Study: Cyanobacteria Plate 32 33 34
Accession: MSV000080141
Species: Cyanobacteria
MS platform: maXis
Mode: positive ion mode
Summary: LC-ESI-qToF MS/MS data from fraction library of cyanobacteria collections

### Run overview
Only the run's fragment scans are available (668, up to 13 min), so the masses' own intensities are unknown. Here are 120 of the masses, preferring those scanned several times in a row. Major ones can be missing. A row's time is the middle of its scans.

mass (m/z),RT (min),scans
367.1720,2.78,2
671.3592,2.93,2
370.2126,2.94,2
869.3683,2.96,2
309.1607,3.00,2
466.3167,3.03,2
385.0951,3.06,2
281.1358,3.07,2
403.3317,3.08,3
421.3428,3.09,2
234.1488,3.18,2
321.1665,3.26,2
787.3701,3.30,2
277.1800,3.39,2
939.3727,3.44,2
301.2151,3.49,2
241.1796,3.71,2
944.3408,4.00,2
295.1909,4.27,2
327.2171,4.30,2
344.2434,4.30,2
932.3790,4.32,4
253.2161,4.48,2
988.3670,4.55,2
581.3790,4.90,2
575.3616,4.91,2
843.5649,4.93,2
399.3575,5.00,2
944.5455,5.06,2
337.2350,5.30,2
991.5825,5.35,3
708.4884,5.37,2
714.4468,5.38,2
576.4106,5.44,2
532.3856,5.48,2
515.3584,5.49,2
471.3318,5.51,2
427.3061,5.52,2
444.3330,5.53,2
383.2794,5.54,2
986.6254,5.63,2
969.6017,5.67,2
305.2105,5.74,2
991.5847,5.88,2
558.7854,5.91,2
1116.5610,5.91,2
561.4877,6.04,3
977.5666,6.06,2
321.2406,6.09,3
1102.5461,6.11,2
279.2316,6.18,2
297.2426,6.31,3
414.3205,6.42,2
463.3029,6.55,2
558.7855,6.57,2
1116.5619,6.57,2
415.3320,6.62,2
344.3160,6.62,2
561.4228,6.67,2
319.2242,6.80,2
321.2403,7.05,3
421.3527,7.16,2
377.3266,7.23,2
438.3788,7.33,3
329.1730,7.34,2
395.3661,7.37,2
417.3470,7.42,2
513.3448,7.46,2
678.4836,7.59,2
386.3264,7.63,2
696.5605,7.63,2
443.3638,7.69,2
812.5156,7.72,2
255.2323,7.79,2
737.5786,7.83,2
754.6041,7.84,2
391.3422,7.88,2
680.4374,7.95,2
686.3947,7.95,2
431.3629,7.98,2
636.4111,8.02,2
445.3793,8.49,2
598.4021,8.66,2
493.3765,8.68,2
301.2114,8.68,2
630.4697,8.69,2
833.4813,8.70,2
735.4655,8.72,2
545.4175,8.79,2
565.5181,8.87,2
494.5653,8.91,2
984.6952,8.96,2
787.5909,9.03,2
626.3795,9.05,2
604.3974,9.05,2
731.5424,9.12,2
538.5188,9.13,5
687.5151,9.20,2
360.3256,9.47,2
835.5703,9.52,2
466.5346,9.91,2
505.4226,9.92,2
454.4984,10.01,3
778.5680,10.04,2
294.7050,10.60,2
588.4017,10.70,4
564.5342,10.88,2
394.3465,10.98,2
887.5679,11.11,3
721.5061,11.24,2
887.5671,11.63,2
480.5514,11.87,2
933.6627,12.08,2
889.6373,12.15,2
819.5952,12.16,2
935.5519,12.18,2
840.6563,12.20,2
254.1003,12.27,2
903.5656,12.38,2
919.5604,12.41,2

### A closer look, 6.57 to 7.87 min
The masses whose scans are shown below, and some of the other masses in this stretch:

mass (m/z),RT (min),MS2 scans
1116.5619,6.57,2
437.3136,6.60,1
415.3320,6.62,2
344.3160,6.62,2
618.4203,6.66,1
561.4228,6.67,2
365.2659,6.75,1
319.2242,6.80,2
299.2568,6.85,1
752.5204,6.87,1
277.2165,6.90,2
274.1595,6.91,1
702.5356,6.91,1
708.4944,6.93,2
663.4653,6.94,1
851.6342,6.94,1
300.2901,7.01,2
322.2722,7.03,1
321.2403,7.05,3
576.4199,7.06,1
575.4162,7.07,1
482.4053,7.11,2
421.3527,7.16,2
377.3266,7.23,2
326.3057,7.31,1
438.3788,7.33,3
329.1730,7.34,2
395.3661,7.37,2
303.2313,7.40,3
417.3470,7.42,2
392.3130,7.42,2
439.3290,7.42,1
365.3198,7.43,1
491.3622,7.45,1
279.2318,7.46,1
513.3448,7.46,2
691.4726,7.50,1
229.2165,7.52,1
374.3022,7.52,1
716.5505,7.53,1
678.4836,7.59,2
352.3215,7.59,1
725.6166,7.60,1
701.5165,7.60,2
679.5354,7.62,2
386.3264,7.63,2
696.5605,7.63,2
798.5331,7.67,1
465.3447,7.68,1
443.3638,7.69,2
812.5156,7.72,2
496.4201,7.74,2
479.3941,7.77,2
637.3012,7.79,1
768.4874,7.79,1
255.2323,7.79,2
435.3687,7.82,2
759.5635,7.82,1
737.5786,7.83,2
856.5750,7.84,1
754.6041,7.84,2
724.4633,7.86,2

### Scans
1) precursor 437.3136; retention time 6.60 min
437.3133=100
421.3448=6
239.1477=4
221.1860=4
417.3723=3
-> Best ion formula, uncertain: C26H42N2NaO2+. Another ion of the same compound would help confirm this.

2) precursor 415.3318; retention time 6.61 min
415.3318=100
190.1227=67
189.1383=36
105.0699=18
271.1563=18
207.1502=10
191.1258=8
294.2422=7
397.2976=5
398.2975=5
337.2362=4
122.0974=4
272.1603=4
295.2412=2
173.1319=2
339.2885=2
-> Ion C26H43N2O2+, likely [M+H]+ of C26H42N2O2; structure open.
Possible structures for C26H42N2O2 [M+H]+ (probability):
  CCCCC=CCCCCCCCC(=O)NCCCC(=O)NCCc1ccccc1 (in silico) (18%)
  other (82%)
Assigned peaks:
  m/z 415.3318 C26H43N2O2+ (precursor)
  m/z 294.2422 C18H32NO2+
  m/z 271.1563 C17H21NO2+•
  m/z 207.1502 C12H19N2O+
  m/z 190.1227 C12H16NO+
  m/z 189.1383 C12H17N2+
  m/z 122.0974 C8H12N+
  m/z 105.0699 C8H9+

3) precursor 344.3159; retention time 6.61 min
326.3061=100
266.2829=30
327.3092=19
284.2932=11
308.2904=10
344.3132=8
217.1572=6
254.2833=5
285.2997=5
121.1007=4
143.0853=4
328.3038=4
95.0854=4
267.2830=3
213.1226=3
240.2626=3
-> Probably Cer 20:0;O2, C20H41NO3, as [M+H]+.
Assigned peaks:
  m/z 344.3132 C20H42NO3+ (precursor)
  m/z 326.3061 C20H40NO2+ (loss of H2O)
  m/z 284.2932 C18H38NO+ (loss of C2H4O2)
  m/z 266.2829 C18H36N+ (loss of C2H6O3)
  m/z 254.2833 C17H36N+ (loss of C3H6O3)
  m/z 121.1007 C9H13+

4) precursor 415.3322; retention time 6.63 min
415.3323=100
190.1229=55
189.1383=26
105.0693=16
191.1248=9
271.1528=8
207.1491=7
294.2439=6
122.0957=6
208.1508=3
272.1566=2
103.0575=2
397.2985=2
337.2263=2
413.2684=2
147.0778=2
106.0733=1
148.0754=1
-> Ion C26H43N2O2+, likely [M+H]+ of C26H42N2O2; structure open.
Possible structures for C26H42N2O2 [M+H]+ (probability):
  CCCCC=CCCCCCCCC(=O)NCCCC(=O)NCCc1ccccc1 (in silico) (18%)
  other (82%)
Assigned peaks:
  m/z 415.3323 C26H43N2O2+ (precursor)
  m/z 294.2439 C18H32NO2+
  m/z 207.1491 C12H19N2O+
  m/z 190.1229 C12H16NO+
  m/z 189.1383 C12H17N2+
  m/z 122.0957 C8H12N+
  m/z 105.0693 C8H9+

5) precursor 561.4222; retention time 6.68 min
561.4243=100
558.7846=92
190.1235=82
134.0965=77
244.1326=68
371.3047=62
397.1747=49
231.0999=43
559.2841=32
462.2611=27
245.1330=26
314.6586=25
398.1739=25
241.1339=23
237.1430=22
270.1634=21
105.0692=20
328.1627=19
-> Fragments with one fitting formula: 134.0965 C9H12N+, 105.0692 C8H9+. No formula scored well. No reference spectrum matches.

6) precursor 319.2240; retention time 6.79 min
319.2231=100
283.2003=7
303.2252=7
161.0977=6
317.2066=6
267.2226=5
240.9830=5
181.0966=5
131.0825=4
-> Best ion formula, uncertain: C18H32NaO3+. A better scan would help confirm this.

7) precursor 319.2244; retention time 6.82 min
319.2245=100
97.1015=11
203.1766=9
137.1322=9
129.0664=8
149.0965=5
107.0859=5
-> Best ion formula, uncertain: C18H32NaO3+. A better scan would help confirm this.
Assigned peaks:
  m/z 319.2245 C18H32NaO3+ (precursor)
  m/z 149.0965 C10H13O+
  m/z 137.1322 C10H17+
  m/z 107.0859 C8H11+
  m/z 97.1015 C7H13+

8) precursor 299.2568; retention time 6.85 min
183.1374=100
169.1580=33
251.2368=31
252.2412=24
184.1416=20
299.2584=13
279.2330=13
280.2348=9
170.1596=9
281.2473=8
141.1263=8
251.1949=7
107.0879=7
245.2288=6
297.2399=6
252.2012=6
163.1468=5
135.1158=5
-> Tentative formulas, best first: C18H35O3+ 0.88. If C18H35O3+: fragment formulas: 281.2473 C18H33O2+, 251.2368 C17H31O+, 183.1374 C11H19O2+, 169.1580 C11H21O+, 141.1263 C9H17O+, 135.1158 C10H15+. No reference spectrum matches.

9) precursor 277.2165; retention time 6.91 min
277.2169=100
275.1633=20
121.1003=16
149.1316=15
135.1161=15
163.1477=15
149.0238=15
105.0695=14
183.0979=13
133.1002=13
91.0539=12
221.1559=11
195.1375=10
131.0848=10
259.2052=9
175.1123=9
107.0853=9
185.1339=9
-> Ion formula C18H29O2+; adduct and structure open.
Assigned peaks:
  m/z 277.2169 C18H29O2+ (precursor)
  m/z 259.2052 C18H27O+ (loss of H2O)
  m/z 195.1375 C12H19O2+ (loss of C6H10)
  m/z 175.1123 C12H15O+
  m/z 163.1477 C12H19+
  m/z 149.1316 C11H17+
  m/z 135.1161 C10H15+
  m/z 133.1002 C10H13+
  m/z 131.0848 C10H11+
  m/z 121.1003 C9H13+
  m/z 107.0853 C8H11+
  m/z 105.0695 C8H9+
  m/z 91.0539 C7H7+

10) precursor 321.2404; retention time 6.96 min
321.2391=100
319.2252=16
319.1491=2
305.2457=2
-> Ion formula C18H34NaO3+; adduct and structure open.

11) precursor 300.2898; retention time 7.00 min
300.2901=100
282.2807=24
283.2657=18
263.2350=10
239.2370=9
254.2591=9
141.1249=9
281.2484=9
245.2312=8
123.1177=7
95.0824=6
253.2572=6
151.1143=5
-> Tentatively Palmitoylethanolamide, CCCCCCCCCCCCCCCC(=O)NCCO or a related isomer (C18H37NO2, [M+H]+).

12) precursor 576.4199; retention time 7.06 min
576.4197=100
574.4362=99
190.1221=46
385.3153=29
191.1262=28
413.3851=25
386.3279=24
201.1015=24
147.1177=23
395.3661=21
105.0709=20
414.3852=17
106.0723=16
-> Fragments with one fitting formula: 147.1177 C11H15+, 105.0709 C8H9+. No formula scored well. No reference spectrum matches.

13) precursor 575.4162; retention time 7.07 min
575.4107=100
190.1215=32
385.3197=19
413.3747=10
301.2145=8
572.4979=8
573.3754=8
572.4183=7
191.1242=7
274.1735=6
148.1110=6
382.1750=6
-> Best ion formula, uncertain: C29H60NaO9+. Another ion of the same compound would help confirm this.

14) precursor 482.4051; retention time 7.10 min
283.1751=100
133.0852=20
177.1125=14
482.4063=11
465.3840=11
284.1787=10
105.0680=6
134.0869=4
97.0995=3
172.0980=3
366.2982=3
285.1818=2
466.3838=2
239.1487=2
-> Ion C25H56NO7+, likely [M+NH4]+ of C25H52O7; structure open. A better scan would help confirm this.
Possible structures for C25H52O7 [M+NH4]+ (probability):
  CCCCCCCCCCCCCOCCOCCOCCOCCOCCOCCO (18%)
  CCCCCCCCCCCC(C)OCCOCCOCCOCCOCCOCCO (in silico) (8%)
  other (74%)
Assigned peaks:
  m/z 482.4063 C25H56NO7+ (precursor)
  m/z 283.1751 C12H27O7+

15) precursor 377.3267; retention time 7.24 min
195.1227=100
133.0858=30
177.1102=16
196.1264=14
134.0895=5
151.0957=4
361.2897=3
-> Tentatively 2-[2-[2-(2-tridecoxyethoxy)ethoxy]ethoxy]ethanol, CCCCCCCCCCCCCOCCOCCOCCOCCO or a related isomer (C21H44O5, [M+H]+).
Assigned peaks:
  m/z 195.1227 C8H19O5+

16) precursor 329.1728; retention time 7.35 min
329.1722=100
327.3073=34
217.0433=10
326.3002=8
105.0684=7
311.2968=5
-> Ion formula C18H26NaO4+; adduct and structure open. A better scan would help confirm this.

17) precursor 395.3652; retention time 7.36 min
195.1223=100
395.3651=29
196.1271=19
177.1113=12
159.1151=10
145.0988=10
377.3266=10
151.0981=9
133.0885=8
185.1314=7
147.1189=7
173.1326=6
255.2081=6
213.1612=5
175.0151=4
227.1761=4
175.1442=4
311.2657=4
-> Ion formula C29H47+; adduct and structure open. A better scan would help confirm this. Much of the strong signal is not assigned to this ion.

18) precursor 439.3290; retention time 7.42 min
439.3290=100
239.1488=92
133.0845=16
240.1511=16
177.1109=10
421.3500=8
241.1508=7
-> Ion formula C26H44N2NaO2+; adduct and structure open. Another ion of the same compound would help confirm this.

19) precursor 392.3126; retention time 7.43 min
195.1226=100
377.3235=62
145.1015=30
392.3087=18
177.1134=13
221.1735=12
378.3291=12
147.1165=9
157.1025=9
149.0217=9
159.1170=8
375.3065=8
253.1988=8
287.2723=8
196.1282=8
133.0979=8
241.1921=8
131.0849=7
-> Fragments with one fitting formula: 159.1170 C12H15+, 147.1165 C11H15+, 145.1015 C11H13+, 131.0849 C10H11+. No formula scored well. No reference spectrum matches.

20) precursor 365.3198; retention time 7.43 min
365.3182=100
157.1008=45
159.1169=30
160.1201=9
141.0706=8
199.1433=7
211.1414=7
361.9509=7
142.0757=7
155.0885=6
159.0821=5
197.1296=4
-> Best ion formula, uncertain: C27H41+. Another ion of the same compound would help confirm this.
Assigned peaks:
  m/z 365.3182 C27H41+ (precursor)
  m/z 159.1169 C12H15+
  m/z 157.1008 C12H13+
  m/z 141.0706 C11H9+

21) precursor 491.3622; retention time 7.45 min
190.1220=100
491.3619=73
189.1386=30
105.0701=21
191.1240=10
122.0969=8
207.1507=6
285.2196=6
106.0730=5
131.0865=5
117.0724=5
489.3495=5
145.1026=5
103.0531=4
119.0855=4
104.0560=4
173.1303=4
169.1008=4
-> Fragments with one fitting formula: 131.0865 C10H11+, 122.0969 C8H12N+, 105.0701 C8H9+. No formula scored well. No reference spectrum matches.

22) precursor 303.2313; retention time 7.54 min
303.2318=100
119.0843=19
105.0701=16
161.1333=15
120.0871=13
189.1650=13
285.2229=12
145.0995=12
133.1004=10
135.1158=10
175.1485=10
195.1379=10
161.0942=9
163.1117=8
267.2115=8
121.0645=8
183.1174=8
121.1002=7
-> Ion formula C20H31O2+; adduct and structure open.
Assigned peaks:
  m/z 303.2318 C20H31O2+ (precursor)
  m/z 285.2229 C20H29O+ (loss of H2O)
  m/z 267.2115 C20H27+ (loss of 2 H2O)
  m/z 195.1379 C12H19O2+
  m/z 175.1485 C13H19+
  m/z 163.1117 C11H15O+
  m/z 161.1333 C12H17+
  m/z 135.1158 C10H15+
  m/z 133.1004 C10H13+
  m/z 121.1002 C9H13+
  m/z 121.0645 C8H9O+
  m/z 105.0701 C8H9+

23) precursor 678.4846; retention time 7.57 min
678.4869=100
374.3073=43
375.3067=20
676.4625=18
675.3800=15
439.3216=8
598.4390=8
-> Best ion formula, uncertain: C37H70NNaO6P+. A better scan would help confirm this.
Assigned peaks:
  m/z 678.4869 C37H70NNaO6P+ (precursor)
  m/z 439.3216 C25H46NO3P+•

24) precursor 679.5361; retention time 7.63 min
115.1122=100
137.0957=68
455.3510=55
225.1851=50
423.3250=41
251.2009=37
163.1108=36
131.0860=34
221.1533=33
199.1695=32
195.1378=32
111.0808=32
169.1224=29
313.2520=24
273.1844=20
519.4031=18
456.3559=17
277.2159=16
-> Fragments with one fitting formula: 131.0860 C10H11+, 115.1122 C7H15O+, 111.0808 C7H11O+. No formula scored well. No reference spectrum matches.

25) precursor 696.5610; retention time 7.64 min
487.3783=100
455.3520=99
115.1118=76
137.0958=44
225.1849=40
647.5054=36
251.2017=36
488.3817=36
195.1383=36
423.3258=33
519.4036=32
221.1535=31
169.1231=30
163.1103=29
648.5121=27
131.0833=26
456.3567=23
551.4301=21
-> Fragments with one fitting formula: 169.1231 C10H17O2+. No formula scored well. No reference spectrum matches.

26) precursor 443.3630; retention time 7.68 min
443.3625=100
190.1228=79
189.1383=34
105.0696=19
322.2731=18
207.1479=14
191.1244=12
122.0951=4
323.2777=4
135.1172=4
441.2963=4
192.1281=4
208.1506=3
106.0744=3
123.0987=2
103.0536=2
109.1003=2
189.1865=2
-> Ion C28H47N2O2+, likely [M+H]+ of C28H46N2O2; structure open.
Possible structures for C28H46N2O2 [M+H]+ (probability):
  CCCCCCC=CCCCCCCCC(=O)NCCCC(=O)NCCc1ccccc1 (in silico) (23%)
  other (77%)
Assigned peaks:
  m/z 443.3625 C28H47N2O2+ (precursor)
  m/z 322.2731 C20H36NO2+
  m/z 207.1479 C12H19N2O+
  m/z 190.1228 C12H16NO+
  m/z 189.1383 C12H17N2+
  m/z 135.1172 C10H15+
  m/z 105.0696 C8H9+

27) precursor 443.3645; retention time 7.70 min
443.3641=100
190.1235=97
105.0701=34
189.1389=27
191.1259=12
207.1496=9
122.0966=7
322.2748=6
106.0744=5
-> Ion C28H47N2O2+, likely [M+H]+ of C28H46N2O2; structure open.
Possible structures for C28H46N2O2 [M+H]+ (probability):
  CCCCCCC=CCCCCCCCC(=O)NCCCC(=O)NCCc1ccccc1 (in silico) (23%)
  other (77%)
Assigned peaks:
  m/z 443.3641 C28H47N2O2+ (precursor)
  m/z 322.2748 C20H36NO2+
  m/z 207.1496 C12H19N2O+
  m/z 190.1235 C12H16NO+
  m/z 189.1389 C12H17N2+
  m/z 122.0966 C8H12N+
  m/z 105.0701 C8H9+

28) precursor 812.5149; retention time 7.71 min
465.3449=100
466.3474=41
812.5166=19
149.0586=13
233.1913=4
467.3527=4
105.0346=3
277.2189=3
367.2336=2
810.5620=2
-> Best ion formula, uncertain: C43H74NO13+.
Assigned peaks:
  m/z 812.5166 C43H74NO13+ (precursor)
  m/z 233.1913 C16H25O+
  m/z 149.0586 C9H9O2+

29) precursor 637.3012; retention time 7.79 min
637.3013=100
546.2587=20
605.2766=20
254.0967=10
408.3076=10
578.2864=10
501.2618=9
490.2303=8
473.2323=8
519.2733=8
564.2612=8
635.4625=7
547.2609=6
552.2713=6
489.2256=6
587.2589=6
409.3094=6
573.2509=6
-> Ion C37H41N4O6+, likely [M+H]+ of C37H40N4O6; structure open. A better scan would help confirm this.
Possible structures for C37H40N4O6 [M+H]+ (probability):
  C=Cc1c(C)c2cc3nc(c(CC(=O)OC)c4nc(cc5[nH]c(cc1[nH]2)c(C)c5CC)C(C)=C4C(=O)OC)C(=CCC(=O)OC)C3C (14%)
  C=Cc1c2[nH]c(c1C)C=C1NC(=C3c4[nH]c(c(C)c4C(=O)C3C(=O)OC)C=c3[nH]c(c(C=O)c3CC)=C2)C(CCC(=O)OCC)C1C (4%)
  other (82%)
Assigned peaks:
  m/z 637.3013 C37H41N4O6+ (precursor)
  m/z 605.2766 C36H37N4O5+ (loss of CH4O)
  m/z 573.2509 C35H33N4O4+
  m/z 564.2612 C35H36N2O5+•
  m/z 552.2713 C35H38NO5+ (loss of C2H3N3O)
  m/z 546.2587 C31H36N3O6+ (loss of C6H5N)
  m/z 254.0967 C19H12N+

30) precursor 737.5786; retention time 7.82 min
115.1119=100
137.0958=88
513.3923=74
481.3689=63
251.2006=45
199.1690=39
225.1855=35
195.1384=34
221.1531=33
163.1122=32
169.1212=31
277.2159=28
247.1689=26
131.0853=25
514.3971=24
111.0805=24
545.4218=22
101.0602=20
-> Fragments with one fitting formula: 163.1122 C11H15O+, 131.0853 C10H11+, 101.0602 C5H9O2+. No formula scored well. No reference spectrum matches.

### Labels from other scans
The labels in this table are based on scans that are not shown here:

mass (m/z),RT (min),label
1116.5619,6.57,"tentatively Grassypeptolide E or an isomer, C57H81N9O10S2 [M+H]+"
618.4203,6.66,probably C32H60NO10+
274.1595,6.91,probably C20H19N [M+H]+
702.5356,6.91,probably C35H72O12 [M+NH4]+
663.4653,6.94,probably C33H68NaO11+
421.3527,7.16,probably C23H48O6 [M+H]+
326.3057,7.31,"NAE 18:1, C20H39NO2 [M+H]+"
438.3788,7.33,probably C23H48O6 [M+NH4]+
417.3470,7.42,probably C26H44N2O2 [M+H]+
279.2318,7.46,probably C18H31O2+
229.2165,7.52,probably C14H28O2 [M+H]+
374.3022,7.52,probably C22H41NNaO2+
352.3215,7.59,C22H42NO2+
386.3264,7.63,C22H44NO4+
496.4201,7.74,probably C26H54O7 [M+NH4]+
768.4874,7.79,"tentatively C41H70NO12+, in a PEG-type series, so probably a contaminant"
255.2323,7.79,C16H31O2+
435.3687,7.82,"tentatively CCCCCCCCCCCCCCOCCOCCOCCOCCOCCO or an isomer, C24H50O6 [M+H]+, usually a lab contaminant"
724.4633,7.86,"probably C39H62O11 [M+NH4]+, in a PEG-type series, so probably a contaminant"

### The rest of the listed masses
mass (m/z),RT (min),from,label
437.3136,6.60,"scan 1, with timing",probably [M+Na]+ of the molecule that gives 415.3320 (C26H42N2O2)
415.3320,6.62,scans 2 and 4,probably C26H42N2O2 [M+H]+
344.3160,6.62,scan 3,"likely Cer 20:0;O2, C20H41NO3 [M+H]+"
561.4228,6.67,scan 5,no label
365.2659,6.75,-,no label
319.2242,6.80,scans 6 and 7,tentatively C18H32NaO3+
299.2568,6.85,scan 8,no label
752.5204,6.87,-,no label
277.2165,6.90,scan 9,C18H29O2+
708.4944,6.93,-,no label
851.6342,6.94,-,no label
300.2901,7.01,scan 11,"tentatively Palmitoylethanolamide or an isomer, C18H37NO2 [M+H]+"
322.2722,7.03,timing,probably [M+Na]+ of the molecule that gives 300.2901 (tentatively Palmitoylethanolamide or an isomer)
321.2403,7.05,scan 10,probably C18H34NaO3+
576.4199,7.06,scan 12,no label
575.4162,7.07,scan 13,tentatively C29H60NaO9+
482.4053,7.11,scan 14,probably C25H52O7 [M+NH4]+
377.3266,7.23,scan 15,"tentatively 2-[2-[2-(2-tridecoxyethoxy)ethoxy]ethoxy]ethanol or an isomer, C21H44O5 [M+H]+, usually a lab contaminant"
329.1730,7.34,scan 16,probably C18H26NaO4+
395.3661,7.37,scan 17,probably C29H47+ (the spectrum may be mixed)
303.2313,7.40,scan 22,C20H31O2+
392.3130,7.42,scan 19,no label
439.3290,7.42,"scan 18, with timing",probably [M+Na]+ of the molecule that gives 417.3470 (C26H44N2O2)
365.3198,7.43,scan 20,tentatively C27H41+
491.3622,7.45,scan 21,no label
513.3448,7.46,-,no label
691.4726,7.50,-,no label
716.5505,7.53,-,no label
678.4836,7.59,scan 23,tentatively C37H70NNaO6P+
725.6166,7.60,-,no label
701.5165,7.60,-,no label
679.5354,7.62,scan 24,no label
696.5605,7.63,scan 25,no label
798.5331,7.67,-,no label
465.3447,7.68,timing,probably [M+Na]+ of the molecule that gives 443.3638 (C28H46N2O2)
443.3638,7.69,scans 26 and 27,probably C28H46N2O2 [M+H]+
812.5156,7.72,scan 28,"tentatively C43H74NO13+, in a PEG-type series, so probably a contaminant"
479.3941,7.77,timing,probably [M+H]+ of the molecule that gives 496.4201 (C26H54O7)
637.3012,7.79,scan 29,probably C37H40N4O6 [M+H]+
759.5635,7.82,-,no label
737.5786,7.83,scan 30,no label
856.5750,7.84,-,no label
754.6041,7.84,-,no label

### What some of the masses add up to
- At 6.62 min, 2 masses probably come from one molecule, C26H42N2O2: 415.3320 [M+H]+ and 437.3136 [M+Na]+.
- At 7.01 min, 2 masses probably come from one molecule, tentatively Palmitoylethanolamide or an isomer (C18H37NO2): 300.2901 [M+H]+ and 322.2722 [M+Na]+.
- At 7.42 min, 2 masses probably come from one molecule, C26H44N2O2: 417.3470 [M+H]+ and 439.3290 [M+Na]+.
- At 7.69 min, 2 masses probably come from one molecule, C28H46N2O2: 443.3638 [M+H]+ and 465.3447 [M+Na]+.
- At 7.74 min, 2 masses probably come from one molecule, C26H54O7: 496.4201 [M+NH4]+ and 479.3941 [M+H]+.